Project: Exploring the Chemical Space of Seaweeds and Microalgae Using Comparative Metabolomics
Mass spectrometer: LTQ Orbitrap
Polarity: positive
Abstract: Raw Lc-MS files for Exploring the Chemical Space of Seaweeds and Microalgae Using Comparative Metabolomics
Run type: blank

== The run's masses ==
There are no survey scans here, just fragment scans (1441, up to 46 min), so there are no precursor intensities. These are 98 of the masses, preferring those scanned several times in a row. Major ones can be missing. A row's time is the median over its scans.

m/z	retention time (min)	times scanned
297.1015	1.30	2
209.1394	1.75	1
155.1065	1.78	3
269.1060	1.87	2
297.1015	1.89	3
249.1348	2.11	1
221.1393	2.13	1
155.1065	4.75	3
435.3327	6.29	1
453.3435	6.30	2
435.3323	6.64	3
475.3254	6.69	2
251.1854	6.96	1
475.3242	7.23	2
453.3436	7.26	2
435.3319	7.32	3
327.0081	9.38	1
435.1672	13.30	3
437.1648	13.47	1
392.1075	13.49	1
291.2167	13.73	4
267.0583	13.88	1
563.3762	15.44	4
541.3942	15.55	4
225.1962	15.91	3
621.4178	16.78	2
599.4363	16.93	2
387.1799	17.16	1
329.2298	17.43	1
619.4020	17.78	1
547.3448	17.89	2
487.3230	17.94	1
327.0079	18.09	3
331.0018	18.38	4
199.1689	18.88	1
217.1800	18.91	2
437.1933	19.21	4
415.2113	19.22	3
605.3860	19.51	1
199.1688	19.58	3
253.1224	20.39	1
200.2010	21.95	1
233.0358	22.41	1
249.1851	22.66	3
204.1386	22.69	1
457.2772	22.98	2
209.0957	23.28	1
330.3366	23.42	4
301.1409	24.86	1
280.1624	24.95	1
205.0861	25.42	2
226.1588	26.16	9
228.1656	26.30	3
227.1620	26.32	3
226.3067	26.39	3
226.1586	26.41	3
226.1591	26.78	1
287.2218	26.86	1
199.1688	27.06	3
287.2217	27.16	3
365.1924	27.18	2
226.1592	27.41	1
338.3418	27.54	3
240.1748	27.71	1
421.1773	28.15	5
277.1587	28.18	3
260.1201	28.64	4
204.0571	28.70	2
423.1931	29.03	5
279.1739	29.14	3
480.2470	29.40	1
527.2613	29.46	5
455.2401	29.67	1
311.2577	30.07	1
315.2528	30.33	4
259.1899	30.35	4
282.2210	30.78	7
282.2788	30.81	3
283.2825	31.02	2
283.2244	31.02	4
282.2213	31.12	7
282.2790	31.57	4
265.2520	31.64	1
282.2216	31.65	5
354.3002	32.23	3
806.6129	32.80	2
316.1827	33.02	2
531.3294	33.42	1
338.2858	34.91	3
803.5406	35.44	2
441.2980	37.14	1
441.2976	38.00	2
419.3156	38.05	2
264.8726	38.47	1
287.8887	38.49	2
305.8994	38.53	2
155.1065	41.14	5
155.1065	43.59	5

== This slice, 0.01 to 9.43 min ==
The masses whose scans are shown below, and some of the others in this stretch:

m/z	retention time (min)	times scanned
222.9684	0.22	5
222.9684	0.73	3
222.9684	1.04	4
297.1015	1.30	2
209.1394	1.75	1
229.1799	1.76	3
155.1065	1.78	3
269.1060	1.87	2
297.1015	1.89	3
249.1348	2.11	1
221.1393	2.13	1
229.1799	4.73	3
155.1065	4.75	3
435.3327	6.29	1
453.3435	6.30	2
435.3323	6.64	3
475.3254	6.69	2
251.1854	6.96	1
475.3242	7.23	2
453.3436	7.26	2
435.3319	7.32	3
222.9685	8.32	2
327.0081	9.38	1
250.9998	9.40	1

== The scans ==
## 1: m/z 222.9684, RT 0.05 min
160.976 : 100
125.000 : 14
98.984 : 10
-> Composition C4H10Cl2O4P+; not identified further. Possibly formed in the source. Estimated probability 0.95.

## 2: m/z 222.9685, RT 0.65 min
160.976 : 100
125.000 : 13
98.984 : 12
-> Ion formula probably C4H10Cl2O4P+. Estimated probability 0.71. Likely class: Organic phosphoric acids and derivatives. Possibly formed in the source.

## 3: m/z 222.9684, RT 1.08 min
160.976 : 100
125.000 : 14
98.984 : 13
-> Composition C4H10Cl2O4P+; not identified further. Possibly formed in the source. Estimated probability 0.95.

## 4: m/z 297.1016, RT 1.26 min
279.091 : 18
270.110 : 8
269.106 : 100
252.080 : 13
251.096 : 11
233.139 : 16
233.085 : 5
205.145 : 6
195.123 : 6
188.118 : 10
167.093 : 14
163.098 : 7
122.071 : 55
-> Ion formula probably C12H17N4O3S+. Estimated probability 0.81.
Peaks: 122.071: C6H8N3+ | 163.098: C8H11N4+ | 167.093: C7H11N4O+ | 188.118: C11H14N3+ | 205.145: C11H17N4+ | 233.085: C11H13N4S+ | 233.139: C12H17N4O+ | 251.096: C11H15N4OS+ | 252.080: C11H14N3O2S+ | 269.106: C11H17N4O2S+ | 279.091: C12H15N4O2S+

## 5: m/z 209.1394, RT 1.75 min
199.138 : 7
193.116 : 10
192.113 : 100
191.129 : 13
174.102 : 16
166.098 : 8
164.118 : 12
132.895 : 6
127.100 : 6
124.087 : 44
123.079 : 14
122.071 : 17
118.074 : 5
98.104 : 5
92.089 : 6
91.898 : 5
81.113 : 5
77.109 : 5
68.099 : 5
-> Losses from the precursor: NH3 to 192.113, H2O to 191.129, H2O + NH3 to 174.102, CH3NO to 164.118. Tentative formulas, best first: C10H17N4O+ 0.92. If C10H17N4O+: fragments: 192.113 C10H14N3O+, 191.129 C10H15N4+, 174.102 C10H12N3+, 166.098 C8H12N3O+, 164.118 C9H14N3+, 124.087 C6H10N3+, 122.071 C6H8N3+.

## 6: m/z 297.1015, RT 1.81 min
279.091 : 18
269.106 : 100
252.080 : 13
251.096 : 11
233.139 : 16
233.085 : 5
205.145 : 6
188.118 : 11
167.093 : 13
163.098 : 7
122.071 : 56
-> Ion formula probably C12H17N4O3S+. Estimated probability 0.81.
Peaks: 122.071: C6H8N3+ | 163.098: C8H11N4+ | 167.093: C7H11N4O+ | 188.118: C11H14N3+ | 205.145: C11H17N4+ | 233.085: C11H13N4S+ | 233.139: C12H17N4O+ | 251.096: C11H15N4OS+ | 252.080: C11H14N3O2S+ | 269.106: C11H17N4O2S+ | 279.091: C12H15N4O2S+

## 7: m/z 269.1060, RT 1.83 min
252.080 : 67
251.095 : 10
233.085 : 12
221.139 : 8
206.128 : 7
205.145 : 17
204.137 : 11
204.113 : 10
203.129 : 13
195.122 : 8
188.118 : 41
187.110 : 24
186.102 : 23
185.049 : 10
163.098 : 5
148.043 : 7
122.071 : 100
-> Losses from the precursor: NH3 to 252.080, H2O to 251.095, 2 H2O to 233.085. Tentative formulas, best first: C11H17N4O2S+ 0.88. If C11H17N4O2S+: peaks explained: 252.080 C11H14N3O2S+, 251.095 C11H15N4OS+, 233.085 C11H13N4S+, 206.128 C11H16N3O+, 205.145 C11H17N4+, 204.113 C11H14N3O+, 203.129 C11H15N4+, 188.118 C11H14N3+, 186.102 C11H12N3+, 185.049 C6H9N4OS+, 163.098 C8H11N4+, 148.043 C5H10NO2S+, 122.071 C6H8N3+.

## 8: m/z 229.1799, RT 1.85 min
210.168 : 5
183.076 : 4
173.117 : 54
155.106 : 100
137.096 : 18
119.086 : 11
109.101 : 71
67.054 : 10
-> Ion C13H25O3+, likely [M+H]+ of C13H24O3; structure open. Estimated probability 0.72.
Peaks: 67.054: C5H7+ | 109.101: C8H13+ | 119.086: C9H11+ | 155.106: C9H15O2+ | 173.117: C9H17O3+

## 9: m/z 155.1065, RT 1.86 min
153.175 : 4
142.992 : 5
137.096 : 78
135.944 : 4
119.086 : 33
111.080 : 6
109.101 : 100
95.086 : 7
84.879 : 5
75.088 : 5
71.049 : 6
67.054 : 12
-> Composition C9H15O2+; not identified further. Estimated probability 1.00.
Peaks: 67.054: C5H7+ | 71.049: C4H7O+ | 95.086: C7H11+ | 109.101: C8H13+ | 111.080: C7H11O+ | 119.086: C9H11+ | 137.096: C9H13O+

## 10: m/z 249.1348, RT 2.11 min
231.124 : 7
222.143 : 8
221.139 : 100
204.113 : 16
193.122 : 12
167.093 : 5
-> Formula only (level 4): ion C12H17N4O2+; adduct uncertain.
Peaks: 167.093: C7H11N4O+ | 204.113: C11H14N3O+ | 231.124: C12H15N4O+

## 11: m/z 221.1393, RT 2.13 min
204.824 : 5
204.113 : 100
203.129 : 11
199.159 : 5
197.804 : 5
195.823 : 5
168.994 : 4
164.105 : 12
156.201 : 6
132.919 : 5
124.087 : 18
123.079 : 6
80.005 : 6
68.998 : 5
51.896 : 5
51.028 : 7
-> Losses from the precursor: NH3 to 204.113, H2O to 203.129. Tentative formulas, best first: C11H17N4O+ 0.87. If C11H17N4O+: peaks explained: 204.113 C11H14N3O+, 203.129 C11H15N4+, 124.087 C6H10N3+.

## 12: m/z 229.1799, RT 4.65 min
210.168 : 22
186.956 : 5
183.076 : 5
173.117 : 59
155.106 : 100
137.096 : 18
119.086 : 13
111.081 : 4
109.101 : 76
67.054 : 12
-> Ion C13H25O3+, likely [M+H]+ of C13H24O3; structure open. Estimated probability 0.72.
Peaks: 67.054: C5H7+ | 109.101: C8H13+ | 111.081: C7H11O+ | 119.086: C9H11+ | 155.106: C9H15O2+ | 173.117: C9H17O3+

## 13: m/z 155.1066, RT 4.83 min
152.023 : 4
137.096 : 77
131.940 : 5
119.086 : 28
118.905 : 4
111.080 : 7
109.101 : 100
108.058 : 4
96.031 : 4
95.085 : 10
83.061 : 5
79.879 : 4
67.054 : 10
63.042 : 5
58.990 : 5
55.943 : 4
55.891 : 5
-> Ion C9H15O2+, likely [M+H]+ of C9H14O2; structure open. Estimated probability 0.93.
Peaks: 67.054: C5H7+ | 95.085: C7H11+ | 109.101: C8H13+ | 111.080: C7H11O+ | 119.086: C9H11+ | 137.096: C9H13O+

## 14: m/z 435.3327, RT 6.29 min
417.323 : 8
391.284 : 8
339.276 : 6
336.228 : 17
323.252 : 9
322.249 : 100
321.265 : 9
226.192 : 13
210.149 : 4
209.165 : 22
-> Ion formula probably C24H43N4O3+. This ion alone may not settle the call. Estimated probability 0.89.
Peaks: 209.165: C12H21N2O+ | 210.149: C12H20NO2+ | 226.192: C12H24N3O+ | 321.265: C18H33N4O+ | 322.249: C18H32N3O2+ | 336.228: C18H30N3O3+ | 339.276: C18H35N4O2+ | 417.323: C24H41N4O2+

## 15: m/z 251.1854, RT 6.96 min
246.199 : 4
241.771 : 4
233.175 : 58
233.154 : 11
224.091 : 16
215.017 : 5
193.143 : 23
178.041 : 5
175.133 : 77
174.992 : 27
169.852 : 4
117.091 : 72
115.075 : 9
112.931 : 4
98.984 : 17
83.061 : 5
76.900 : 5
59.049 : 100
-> Tentatively Tetrapropylene glycol, CC(O)COC(C)COC(C)COC(C)CO (C12H26O5, [M+H]+). Estimated probability 0.66. Likely class: Organooxygen compounds.
Candidates for C12H26O5 [M+H]+, with the chance of each: Tetrapropylene glycol, CC(O)COC(C)COC(C)COC(C)CO (66%) | CC(O)COC(C)COCC(C)OCC(C)O (3%) | not listed (31%)
Peaks: 59.049: C3H7O+ | 115.075: C6H11O2+ | 117.091: C6H13O2+ | 175.133: C9H19O3+ | 193.143: C9H21O4+ | 233.175: C12H25O4+

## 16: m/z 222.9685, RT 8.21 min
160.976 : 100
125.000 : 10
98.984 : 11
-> Ion formula probably C4H10Cl2O4P+. Estimated probability 0.71. Likely class: Organic phosphoric acids and derivatives. Possibly formed in the source.

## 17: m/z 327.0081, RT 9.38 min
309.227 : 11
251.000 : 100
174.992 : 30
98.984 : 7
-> Ion C9H19Cl3O4P+, likely [M+H]+ of C9H18Cl3O4P; structure open. Estimated probability 0.72. Likely class: Organic phosphoric acids and derivatives.

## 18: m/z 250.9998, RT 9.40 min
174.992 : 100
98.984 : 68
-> Composition C6H14Cl2O4P+; not identified further. Possibly formed in the source. Estimated probability 0.97.

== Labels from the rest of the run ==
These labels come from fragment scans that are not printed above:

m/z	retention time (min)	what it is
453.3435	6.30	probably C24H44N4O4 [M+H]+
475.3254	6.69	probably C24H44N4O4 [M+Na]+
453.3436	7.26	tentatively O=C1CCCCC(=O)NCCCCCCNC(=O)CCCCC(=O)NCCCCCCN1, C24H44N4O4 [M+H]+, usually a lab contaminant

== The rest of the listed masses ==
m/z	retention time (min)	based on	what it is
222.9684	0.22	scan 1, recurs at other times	probably C4H10Cl2O4P+ (perhaps background, or a peak's tail)
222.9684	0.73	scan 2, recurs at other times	tentatively C4H10Cl2O4P+ (perhaps background, or a peak's tail)
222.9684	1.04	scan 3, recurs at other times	probably C4H10Cl2O4P+ (perhaps background, or a peak's tail)
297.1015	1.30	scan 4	tentatively C12H17N4O3S+
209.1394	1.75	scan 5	unassigned
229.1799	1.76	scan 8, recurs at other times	probably C13H24O3 [M+H]+ (perhaps background, or a peak's tail)
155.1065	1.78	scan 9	C9H15O2+
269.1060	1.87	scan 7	unassigned
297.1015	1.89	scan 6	tentatively C12H17N4O3S+
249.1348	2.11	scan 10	C12H17N4O2+
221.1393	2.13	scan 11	unassigned
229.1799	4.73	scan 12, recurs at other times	probably C13H24O3 [M+H]+ (perhaps background, or a peak's tail)
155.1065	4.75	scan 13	probably C9H14O2 [M+H]+
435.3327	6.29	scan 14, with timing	probably [M+H-H2O]+ of the molecule that gives 453.3435 (C24H44N4O4)
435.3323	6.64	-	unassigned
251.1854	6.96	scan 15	tentatively Tetrapropylene glycol, C12H26O5 [M+H]+, usually a lab contaminant
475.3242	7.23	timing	probably [M+Na]+ of the molecule that gives 453.3436 (tentatively O=C1CCCCC(=O)NCCCCCCNC(=O)CCCCC(=O)NCCCCCCN1), usually a lab contaminant
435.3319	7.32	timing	probably [M+H-H2O]+ of the molecule that gives 453.3436 (tentatively O=C1CCCCC(=O)NCCCCCCNC(=O)CCCCC(=O)NCCCCCCN1), usually a lab contaminant
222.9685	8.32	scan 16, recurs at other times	tentatively C4H10Cl2O4P+ (perhaps background, or a peak's tail)
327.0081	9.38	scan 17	probably C9H18Cl3O4P [M+H]+
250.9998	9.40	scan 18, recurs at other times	probably C6H14Cl2O4P+ (perhaps background, or a peak's tail)

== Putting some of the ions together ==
- At 6.30 min, 2 masses probably come from one molecule, C24H44N4O4: 453.3435 [M+H]+ and 435.3327 [M+H-H2O]+.
- At 7.26 min, 3 masses probably come from one molecule, tentatively O=C1CCCCC(=O)NCCCCCCNC(=O)CCCCC(=O)NCCCCCCN1 (C24H44N4O4), usually a lab contaminant: 453.3436 [M+H]+, 475.3242 [M+Na]+ and 435.3319 [M+H-H2O]+.